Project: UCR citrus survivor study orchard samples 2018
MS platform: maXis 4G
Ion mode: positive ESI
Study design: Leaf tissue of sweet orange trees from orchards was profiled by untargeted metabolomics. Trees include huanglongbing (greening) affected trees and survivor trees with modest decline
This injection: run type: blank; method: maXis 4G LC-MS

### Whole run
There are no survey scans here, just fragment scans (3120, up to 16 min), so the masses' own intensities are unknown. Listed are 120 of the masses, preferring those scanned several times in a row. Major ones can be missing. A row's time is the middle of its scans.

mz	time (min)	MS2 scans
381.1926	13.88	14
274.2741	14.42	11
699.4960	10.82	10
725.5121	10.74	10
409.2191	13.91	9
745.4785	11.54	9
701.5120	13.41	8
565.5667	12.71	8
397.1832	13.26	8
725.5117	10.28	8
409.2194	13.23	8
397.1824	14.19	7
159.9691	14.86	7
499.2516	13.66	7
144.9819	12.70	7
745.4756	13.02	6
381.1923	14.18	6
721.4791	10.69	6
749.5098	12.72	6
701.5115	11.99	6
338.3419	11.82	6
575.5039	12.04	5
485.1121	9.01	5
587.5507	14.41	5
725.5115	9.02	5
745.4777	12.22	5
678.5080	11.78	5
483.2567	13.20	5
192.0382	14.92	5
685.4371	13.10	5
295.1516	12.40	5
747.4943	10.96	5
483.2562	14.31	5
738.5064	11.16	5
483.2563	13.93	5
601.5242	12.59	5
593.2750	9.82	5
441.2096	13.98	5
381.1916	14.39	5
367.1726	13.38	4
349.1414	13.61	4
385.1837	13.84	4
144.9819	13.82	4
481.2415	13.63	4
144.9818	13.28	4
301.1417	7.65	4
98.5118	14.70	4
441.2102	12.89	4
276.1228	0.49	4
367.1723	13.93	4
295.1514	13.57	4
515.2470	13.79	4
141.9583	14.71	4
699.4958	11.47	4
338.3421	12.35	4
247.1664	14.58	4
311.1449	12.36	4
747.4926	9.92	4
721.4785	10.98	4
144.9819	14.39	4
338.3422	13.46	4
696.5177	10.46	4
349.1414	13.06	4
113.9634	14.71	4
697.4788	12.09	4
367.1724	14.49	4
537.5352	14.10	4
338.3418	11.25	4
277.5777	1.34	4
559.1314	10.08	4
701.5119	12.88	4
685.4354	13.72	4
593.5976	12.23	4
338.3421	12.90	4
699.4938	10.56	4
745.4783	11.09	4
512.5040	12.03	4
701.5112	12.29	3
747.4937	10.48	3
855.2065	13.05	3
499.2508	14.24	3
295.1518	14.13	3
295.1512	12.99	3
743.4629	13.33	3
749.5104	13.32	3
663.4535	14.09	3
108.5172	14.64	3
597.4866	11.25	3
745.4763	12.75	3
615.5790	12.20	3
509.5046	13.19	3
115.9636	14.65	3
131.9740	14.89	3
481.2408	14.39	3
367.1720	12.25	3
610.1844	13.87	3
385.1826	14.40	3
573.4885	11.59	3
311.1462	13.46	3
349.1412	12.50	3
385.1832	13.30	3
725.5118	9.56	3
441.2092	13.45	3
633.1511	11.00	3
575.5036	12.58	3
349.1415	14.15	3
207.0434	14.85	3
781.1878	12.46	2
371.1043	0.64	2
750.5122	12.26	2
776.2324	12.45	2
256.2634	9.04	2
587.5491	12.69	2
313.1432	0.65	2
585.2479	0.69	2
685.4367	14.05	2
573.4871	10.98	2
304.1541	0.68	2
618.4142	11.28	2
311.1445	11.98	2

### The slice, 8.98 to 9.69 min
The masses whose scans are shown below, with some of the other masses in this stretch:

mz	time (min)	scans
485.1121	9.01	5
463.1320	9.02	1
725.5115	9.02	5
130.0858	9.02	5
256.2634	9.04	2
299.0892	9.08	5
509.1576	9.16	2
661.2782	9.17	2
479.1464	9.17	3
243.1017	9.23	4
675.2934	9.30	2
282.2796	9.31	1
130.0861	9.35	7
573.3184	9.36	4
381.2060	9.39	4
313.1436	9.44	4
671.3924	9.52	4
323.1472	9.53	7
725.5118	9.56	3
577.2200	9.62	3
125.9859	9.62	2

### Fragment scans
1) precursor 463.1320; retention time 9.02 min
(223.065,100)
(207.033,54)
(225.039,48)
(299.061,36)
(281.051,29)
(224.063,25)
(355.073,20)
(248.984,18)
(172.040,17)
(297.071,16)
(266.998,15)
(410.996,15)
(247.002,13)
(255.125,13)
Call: No confident formula. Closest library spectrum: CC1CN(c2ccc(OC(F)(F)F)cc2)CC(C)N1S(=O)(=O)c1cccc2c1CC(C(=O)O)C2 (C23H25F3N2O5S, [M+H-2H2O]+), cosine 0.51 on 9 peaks; too weak to name it.

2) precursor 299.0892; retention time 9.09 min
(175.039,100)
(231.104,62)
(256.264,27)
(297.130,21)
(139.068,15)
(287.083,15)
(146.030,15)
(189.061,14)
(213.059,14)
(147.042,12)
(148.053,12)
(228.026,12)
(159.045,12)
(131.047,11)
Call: Best ion formula, uncertain: C15H16NaO5+. Some main peaks are unassigned, so the spectrum may be mixed.

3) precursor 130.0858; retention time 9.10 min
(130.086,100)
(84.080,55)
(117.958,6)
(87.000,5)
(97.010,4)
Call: C6H12NO2+; most likely C6H11NO2 as [M+H]+. No structure assigned. Class: Carboxylic acids and derivatives.
Structure candidates for C6H11NO2 [M+H]+, most likely first:
0.26 cycloleucine, NC1(C(=O)O)CCCC1
0.74 none of these
Assigned peaks:
130.086 = C6H12NO2+ (precursor)
84.080 = C5H10N+ loss of CH2O2

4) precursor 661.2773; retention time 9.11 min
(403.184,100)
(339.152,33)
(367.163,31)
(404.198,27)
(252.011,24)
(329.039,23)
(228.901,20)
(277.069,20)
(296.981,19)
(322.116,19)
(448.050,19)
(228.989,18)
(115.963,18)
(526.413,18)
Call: Best ion formula, uncertain: C39H42NaO8+. A better scan would help confirm this. Some main peaks are unassigned, so the spectrum may be mixed.

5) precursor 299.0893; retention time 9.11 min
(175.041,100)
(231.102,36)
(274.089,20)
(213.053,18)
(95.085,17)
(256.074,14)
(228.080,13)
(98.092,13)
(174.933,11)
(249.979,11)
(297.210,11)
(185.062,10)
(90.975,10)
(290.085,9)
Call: Best ion formula, uncertain: C15H16NaO5+. A better scan would help confirm this.

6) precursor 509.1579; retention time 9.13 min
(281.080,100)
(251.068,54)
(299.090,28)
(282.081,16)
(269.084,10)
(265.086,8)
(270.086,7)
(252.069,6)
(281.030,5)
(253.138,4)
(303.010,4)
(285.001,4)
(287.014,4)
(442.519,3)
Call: C29H26NaO7+; most likely C29H26O7 as [M+Na]+. No structure assigned. A better scan would help confirm this.
Assigned peaks:
265.086 = C17H13O3+
251.068 = C14H12NaO3+

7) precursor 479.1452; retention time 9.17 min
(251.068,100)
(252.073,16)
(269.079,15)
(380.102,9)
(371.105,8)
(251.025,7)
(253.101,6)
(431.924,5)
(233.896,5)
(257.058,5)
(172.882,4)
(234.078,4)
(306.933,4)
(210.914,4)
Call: Ion formula C28H24NaO6+; adduct and structure open. A better scan would help confirm this.
Assigned peaks:
269.079 = C14H14NaO4+
257.058 = C16H10NaO2+
253.101 = C20H13+
251.068 = C14H12NaO3+

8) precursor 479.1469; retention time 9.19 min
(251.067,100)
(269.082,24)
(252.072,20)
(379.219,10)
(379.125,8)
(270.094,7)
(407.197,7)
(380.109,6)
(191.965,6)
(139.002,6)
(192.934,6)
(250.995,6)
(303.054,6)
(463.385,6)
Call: Ion formula C28H24NaO6+; adduct and structure open. A better scan would help confirm this.
Assigned peaks:
269.082 = C16H13O4+
251.067 = C14H12NaO3+

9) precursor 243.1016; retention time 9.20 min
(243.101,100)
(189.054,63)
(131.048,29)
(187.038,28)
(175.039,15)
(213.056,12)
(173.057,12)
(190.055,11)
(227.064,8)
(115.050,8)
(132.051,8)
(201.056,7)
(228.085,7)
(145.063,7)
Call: Ion formula C15H15O3+; adduct and structure open. A better scan would help confirm this.
Structure candidates for C15H16O4 [M+H-H2O]+, most likely first:
0.17 Auraptenol, C=C(C)C(O)Cc1c(OC)ccc2ccc(=O)oc12
0.83 none of these
Assigned peaks:
243.101 = C15H15O3+ (precursor)
189.054 = C11H9O3+ loss of C4H6
187.038 = C11H7O3+ loss of C4H8
175.039 = C10H7O3+ loss of C5H8

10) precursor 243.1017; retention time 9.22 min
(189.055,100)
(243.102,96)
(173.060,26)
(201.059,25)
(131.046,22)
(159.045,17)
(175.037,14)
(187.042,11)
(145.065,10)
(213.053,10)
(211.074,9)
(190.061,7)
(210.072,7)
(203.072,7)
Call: C15H15O3+; most likely C15H14O3 as [M+H]+. No structure assigned. A better scan would help confirm this.
Assigned peaks:
243.102 = C15H15O3+ (precursor)
211.074 = C14H11O2+ loss of CH4O
189.055 = C11H9O3+ loss of C4H6
173.060 = C11H9O2+ loss of C4H6O
145.065 = C10H9O+ loss of C5H6O2

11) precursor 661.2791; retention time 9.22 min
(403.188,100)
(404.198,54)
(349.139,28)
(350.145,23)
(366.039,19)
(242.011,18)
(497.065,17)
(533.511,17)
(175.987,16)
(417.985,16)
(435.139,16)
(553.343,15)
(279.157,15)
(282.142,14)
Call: Best ion formula, uncertain: C39H42NaO8+. A better scan would help confirm this.

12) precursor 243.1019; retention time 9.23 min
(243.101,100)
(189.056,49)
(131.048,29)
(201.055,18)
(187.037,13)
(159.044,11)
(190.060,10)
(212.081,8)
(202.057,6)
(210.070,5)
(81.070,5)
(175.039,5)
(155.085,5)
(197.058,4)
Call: Ion formula C15H15O3+; adduct and structure open. A better scan would help confirm this.
Structure candidates for C15H16O4 [M+H-H2O]+, most likely first:
0.19 Auraptenol, C=C(C)C(O)Cc1c(OC)ccc2ccc(=O)oc12
0.05 Micromarin F, COc1ccc2ccc(=O)oc2c1CC=C(C)CO
0.76 none of these
Assigned peaks:
243.101 = C15H15O3+ (precursor)
201.055 = C12H9O3+ loss of C3H6
189.056 = C11H9O3+ loss of C4H6
175.039 = C10H7O3+ loss of C5H8
159.044 = C10H7O2+ loss of C5H8O
155.085 = C12H11+ loss of C3H4O3
131.048 = C9H7O+ loss of C6H8O2
81.070 = C6H9+ loss of C9H6O3

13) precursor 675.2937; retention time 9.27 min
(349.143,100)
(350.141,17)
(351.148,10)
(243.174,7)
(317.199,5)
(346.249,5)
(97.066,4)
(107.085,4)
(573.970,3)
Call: Best ion formula, uncertain: C40H44NaO8+. A better scan would help confirm this.
Assigned peaks:
243.174 = C17H23O+
97.066 = C6H9O+

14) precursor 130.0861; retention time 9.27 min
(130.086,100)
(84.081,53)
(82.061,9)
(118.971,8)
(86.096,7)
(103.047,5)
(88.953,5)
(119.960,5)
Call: C6H12NO2+; most likely C6H11NO2 as [M+H]+. No structure assigned.
Structure candidates for C6H11NO2 [M+H]+, most likely first:
0.10 N-Methyl-L-proline, CN1CCCC1C(=O)O
0.90 none of these
Assigned peaks:
130.086 = C6H12NO2+ (precursor)
86.096 = C5H12N+ loss of CO2
84.081 = C5H10N+ loss of CH2O2

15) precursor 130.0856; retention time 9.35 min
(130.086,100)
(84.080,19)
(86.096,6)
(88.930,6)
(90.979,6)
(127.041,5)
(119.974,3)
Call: Best ion formula, uncertain: C6H12NO2+.
Assigned peaks:
130.086 = C6H12NO2+ (precursor)
86.096 = C5H12N+ loss of CO2
84.080 = C5H10N+ loss of CH2O2

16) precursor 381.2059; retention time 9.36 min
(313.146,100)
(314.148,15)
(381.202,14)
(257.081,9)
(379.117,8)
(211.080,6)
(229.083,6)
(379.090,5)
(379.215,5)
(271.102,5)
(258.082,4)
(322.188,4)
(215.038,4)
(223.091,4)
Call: Best ion formula, uncertain: C24H29O4+. A better scan would help confirm this.

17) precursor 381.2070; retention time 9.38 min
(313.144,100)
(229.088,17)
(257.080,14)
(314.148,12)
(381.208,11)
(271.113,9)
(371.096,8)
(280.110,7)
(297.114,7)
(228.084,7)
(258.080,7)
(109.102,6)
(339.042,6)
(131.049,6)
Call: C24H29O4+; most likely C24H28O4 as [M+H]+. No structure assigned. Class: Coumarins and derivatives. A better scan would help confirm this.
Structure candidates for C24H28O4 [M+H]+, most likely first:
0.34 Ponfolin, C=CC(C)(C)Oc1c2c(c(C(C)(C)C=C)c3oc(=O)ccc13)OC(C)(C)C=C2
0.04 Clausarin, C=CC(C)(C)c1cc2c(O)c3c(c(C(C)(C)C=C)c2oc1=O)OC(C)(C)C=C3
0.62 none of these
Assigned peaks:
381.208 = C24H29O4+ (precursor)
313.144 = C19H21O4+ loss of C5H8
257.080 = C15H13O4+ loss of C9H16
131.049 = C9H7O+
109.102 = C8H13+

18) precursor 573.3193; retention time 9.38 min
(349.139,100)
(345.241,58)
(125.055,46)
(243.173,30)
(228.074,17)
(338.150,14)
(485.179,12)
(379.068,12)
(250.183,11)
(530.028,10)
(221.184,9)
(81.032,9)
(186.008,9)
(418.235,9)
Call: No confident formula. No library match.

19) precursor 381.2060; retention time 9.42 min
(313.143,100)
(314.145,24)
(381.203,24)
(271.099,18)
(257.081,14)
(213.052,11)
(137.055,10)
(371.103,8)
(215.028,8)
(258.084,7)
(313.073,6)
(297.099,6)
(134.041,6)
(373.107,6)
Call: Best ion formula, uncertain: C24H29O4+.
Structure candidates for C24H28O4 [M+H]+, most likely first:
0.20 Ponfolin, C=CC(C)(C)Oc1c2c(c(C(C)(C)C=C)c3oc(=O)ccc13)OC(C)(C)C=C2
0.04 Kinocoumarin, C=CC(C)(C)C1=Cc2c(c(C(C)(C)C=C)c3oc(=O)ccc3c2O)OC1(C)C
0.76 none of these
Assigned peaks:
381.203 = C24H29O4+ (precursor)
313.143 = C19H21O4+ loss of C5H8
257.081 = C15H13O4+ loss of C9H16

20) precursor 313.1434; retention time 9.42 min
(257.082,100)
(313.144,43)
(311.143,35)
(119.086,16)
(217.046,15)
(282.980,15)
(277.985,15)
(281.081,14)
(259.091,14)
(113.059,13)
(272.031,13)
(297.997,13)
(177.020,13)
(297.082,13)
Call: Best ion formula, uncertain: C19H21O4+. A better scan would help confirm this. Some main peaks are unassigned, so the spectrum may be mixed.

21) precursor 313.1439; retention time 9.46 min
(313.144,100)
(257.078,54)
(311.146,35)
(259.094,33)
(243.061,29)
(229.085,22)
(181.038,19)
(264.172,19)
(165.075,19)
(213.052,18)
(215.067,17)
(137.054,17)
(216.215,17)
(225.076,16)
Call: Best ion formula, uncertain: C19H21O4+. A better scan would help confirm this. Some main peaks are unassigned, so the spectrum may be mixed.

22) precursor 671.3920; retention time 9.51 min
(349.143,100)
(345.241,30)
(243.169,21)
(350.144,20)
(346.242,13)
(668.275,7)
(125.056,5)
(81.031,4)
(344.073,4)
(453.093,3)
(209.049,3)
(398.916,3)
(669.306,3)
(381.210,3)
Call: Tentatively COc1ccc(C23CCC(CN(C(=O)C4CCC(OC(=O)N5CC(O)C5)CC4)c4nccc(-c5cnn(C(C)C)c5)n4)(CC2)CC3)cc1C or a related isomer (C38H50N6O5, [M+H]+). A better scan would help confirm this.
Assigned peaks:
349.143 = C22H21O4+
243.169 = C12H23N2O3+

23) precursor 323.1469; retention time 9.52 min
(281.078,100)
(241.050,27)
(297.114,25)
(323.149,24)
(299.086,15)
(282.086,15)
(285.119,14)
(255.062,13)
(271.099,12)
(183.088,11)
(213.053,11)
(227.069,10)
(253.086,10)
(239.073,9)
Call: No confident formula. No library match.

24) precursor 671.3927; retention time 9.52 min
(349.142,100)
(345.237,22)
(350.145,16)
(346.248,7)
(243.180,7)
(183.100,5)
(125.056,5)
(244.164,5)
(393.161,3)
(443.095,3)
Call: Tentatively COc1ccc(C23CCC(CN(C(=O)C4CCC(OC(=O)N5CC(O)C5)CC4)c4cnnc(-c5cnn(C(C)C)c5)c4)(CC2)CC3)cc1C or a related isomer (C38H50N6O5, [M+H]+). A better scan would help confirm this.
Assigned peaks:
346.248 = C20H32N3O2+
345.237 = C17H33N2O5+
244.164 = C11H22N3O3+
183.100 = C6H11N6O+

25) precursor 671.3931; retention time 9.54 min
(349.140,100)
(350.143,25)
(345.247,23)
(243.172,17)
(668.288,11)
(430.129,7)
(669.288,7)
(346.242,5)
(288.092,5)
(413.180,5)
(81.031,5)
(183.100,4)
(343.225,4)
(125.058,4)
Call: Best ion formula, uncertain: C38H51N6O5+.
Assigned peaks:
413.180 = C21H25N4O5+
349.140 = C18H17N6O2+
345.247 = C25H31N+•
243.172 = C15H21N3+•

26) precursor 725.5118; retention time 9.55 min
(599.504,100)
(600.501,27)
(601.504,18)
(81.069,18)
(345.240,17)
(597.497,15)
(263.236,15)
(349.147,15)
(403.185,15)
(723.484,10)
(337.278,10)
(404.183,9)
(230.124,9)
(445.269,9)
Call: C41H74O8P+; most likely C41H73O8P as [M+H]+. No structure assigned. Class: Glycerophospholipids.
Structure candidates for C41H73O8P [M+H]+, most likely first:
0.19 CCCCCC=CCC=CCCCCCCCC(=O)OCC(COP(=O)(O)OCC)OC(=O)CCCCCCCC=CCC=CCCCCC
0.10 CCC=CCC=CCC=CCCCCCCCCCC(=O)OC(COC(=O)CCCCCCCC=CCCCCCC)COP(=O)(O)OCC
0.05 CCCCC=CCC=CCCCCCCCC(=O)OCC(COP(=O)(O)OCC)OC(=O)CCCCCCCC=CCC=CCCCCCC
0.05 CCCC=CCC=CCCCCCCCC(=O)OCC(COP(=O)(O)OCC)OC(=O)CCCCCCCCCC=CCC=CCCCCC
0.61 none of these
Assigned peaks:
599.504 = C39H67O4+ loss of C2H7O4P
445.269 = C23H42O6P+
263.236 = C18H31O+

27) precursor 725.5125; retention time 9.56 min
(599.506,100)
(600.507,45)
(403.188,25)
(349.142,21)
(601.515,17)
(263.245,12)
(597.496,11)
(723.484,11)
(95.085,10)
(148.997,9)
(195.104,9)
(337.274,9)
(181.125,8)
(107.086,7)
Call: C41H74O8P+; most likely C41H73O8P as [M+H]+. No structure assigned.

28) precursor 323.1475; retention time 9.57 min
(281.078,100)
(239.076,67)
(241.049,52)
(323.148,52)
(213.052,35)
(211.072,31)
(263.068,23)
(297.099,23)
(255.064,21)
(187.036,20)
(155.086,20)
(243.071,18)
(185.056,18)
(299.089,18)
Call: Small ions: 155.086 C12H11+. No confident formula. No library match.

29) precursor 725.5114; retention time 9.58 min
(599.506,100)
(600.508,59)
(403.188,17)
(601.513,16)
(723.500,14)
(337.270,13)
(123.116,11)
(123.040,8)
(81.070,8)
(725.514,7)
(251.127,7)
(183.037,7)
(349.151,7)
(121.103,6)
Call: C41H74O8P+; most likely C41H73O8P as [M+H]+. No structure assigned. Class: Glycerophospholipids.
Structure candidates for C41H73O8P [M+H]+, most likely first:
0.21 CCCCCC=CCC=CCCCCCCCC(=O)OCC(COP(=O)(O)OCC)OC(=O)CCCCCCCC=CCC=CCCCCC
0.07 CCC=CCC=CCC=CCCCCCCCCCC(=O)OC(COC(=O)CCCCCCCC=CCCCCCC)COP(=O)(O)OCC
0.04 CCCCC=CCCCCCCCC(=O)OCC(COP(=O)(O)OCC)OC(=O)CCCCCCCCC=CCC=CCC=CCCCCC
0.68 none of these
Assigned peaks:
725.514 = C41H74O8P+ (precursor)
600.508 = C39H68O4+•
599.506 = C39H67O4+ loss of C2H7O4P
403.188 = C19H32O7P+
251.127 = C14H19O4+
123.116 = C9H15+
81.070 = C6H9+

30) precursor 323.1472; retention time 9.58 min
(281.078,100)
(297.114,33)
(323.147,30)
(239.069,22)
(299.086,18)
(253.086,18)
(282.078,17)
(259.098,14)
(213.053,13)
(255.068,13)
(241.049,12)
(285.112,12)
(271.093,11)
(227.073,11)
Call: No confident formula. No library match.

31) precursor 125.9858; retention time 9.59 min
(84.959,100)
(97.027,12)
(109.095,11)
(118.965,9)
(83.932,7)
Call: Reads as inorganic or metal-containing ion.

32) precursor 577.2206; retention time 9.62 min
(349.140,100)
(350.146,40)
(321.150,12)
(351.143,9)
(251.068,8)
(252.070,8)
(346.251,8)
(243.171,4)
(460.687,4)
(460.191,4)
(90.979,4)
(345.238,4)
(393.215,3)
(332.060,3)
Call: C34H34NaO7+; most likely C34H34O7 as [M+Na]+. No structure assigned. A better scan would help confirm this.
Structure candidates for C34H34O7 [M+Na]+, most likely first:
0.10 C=CC(C)(C)c1c2c3c(c4ccc(=O)oc14)OC(C)(C=Cc1c(OC)ccc4ccc(=O)oc14)CC3CC(C)(C)O2
0.05 C=CC(C)(C)c1c2c3c(c4ccc(=O)oc14)OC(C)(C=Cc1cc4ccc(=O)oc4cc1OC)CC3CC(C)(C)O2 (in silico)
0.85 none of these
Assigned peaks:
349.140 = C20H22NaO4+
321.150 = C21H21O3+
251.068 = C14H12NaO3+
243.171 = C15H24NaO+

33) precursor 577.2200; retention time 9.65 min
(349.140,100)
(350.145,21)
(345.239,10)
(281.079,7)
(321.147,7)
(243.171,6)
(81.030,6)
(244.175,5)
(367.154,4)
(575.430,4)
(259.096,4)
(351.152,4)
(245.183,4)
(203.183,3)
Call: C34H34NaO7+; most likely C34H34O7 as [M+Na]+. No structure assigned. A better scan would help confirm this.
Structure candidates for C34H34O7 [M+Na]+, most likely first:
0.10 C=CC(C)(C)c1c2c3c(c4ccc(=O)oc14)OC(C)(C=Cc1c(OC)ccc4ccc(=O)oc14)CC3CC(C)(C)O2
0.05 C=CC(C)(C)c1c2c3c(c4ccc(=O)oc14)OC(C)(C=Cc1cc4ccc(=O)oc4cc1OC)CC3CC(C)(C)O2 (in silico)
0.85 none of these
Assigned peaks:
349.140 = C20H22NaO4+
281.079 = C15H14NaO4+
243.171 = C15H24NaO+

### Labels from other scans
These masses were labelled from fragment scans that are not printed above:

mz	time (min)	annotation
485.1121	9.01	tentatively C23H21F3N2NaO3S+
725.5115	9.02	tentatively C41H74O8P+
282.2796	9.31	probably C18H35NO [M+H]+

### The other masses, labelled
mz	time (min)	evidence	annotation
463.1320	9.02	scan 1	unknown
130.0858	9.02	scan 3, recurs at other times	probably C6H11NO2 [M+H]+ (perhaps background, or a peak's tail)
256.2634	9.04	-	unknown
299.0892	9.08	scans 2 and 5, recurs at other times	tentatively C15H16NaO5+ (the spectrum may be mixed) (perhaps background, or a peak's tail)
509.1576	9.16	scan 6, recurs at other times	probably C29H26O7 [M+Na]+ (perhaps background, or a peak's tail)
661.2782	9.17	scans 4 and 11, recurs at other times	tentatively C39H42NaO8+ (the spectrum may be mixed) (perhaps background, or a peak's tail)
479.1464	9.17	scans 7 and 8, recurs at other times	probably C28H24NaO6+ (perhaps background, or a peak's tail)
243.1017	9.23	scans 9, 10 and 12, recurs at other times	probably C15H14O3 [M+H]+ (perhaps background, or a peak's tail)
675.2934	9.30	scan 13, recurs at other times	tentatively C40H44NaO8+ (perhaps background, or a peak's tail)
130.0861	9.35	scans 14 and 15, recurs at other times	probably C6H11NO2 [M+H]+ (perhaps background, or a peak's tail)
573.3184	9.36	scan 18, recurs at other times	unknown (perhaps background, or a peak's tail)
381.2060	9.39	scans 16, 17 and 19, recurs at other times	probably C24H28O4 [M+H]+ (perhaps background, or a peak's tail)
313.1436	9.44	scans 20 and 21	tentatively C19H21O4+ (the spectrum may be mixed)
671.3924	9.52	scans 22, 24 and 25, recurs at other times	tentatively COc1ccc(C23CCC(CN(C(=O)C4CCC(OC(=O)N5CC(O)C5)CC4)c4nccc(-c5cnn(C(C)C)c5)n4)(CC2)CC3)cc1C or an isomer, C38H50N6O5 [M+H]+ (perhaps background, or a peak's tail)
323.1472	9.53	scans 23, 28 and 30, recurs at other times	unknown (perhaps background, or a peak's tail)
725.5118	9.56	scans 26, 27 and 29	probably C41H73O8P [M+H]+
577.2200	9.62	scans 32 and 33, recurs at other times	probably C34H34O7 [M+Na]+ (perhaps background, or a peak's tail)
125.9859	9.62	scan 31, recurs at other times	probably an inorganic or metal-containing ion (perhaps background, or a peak's tail)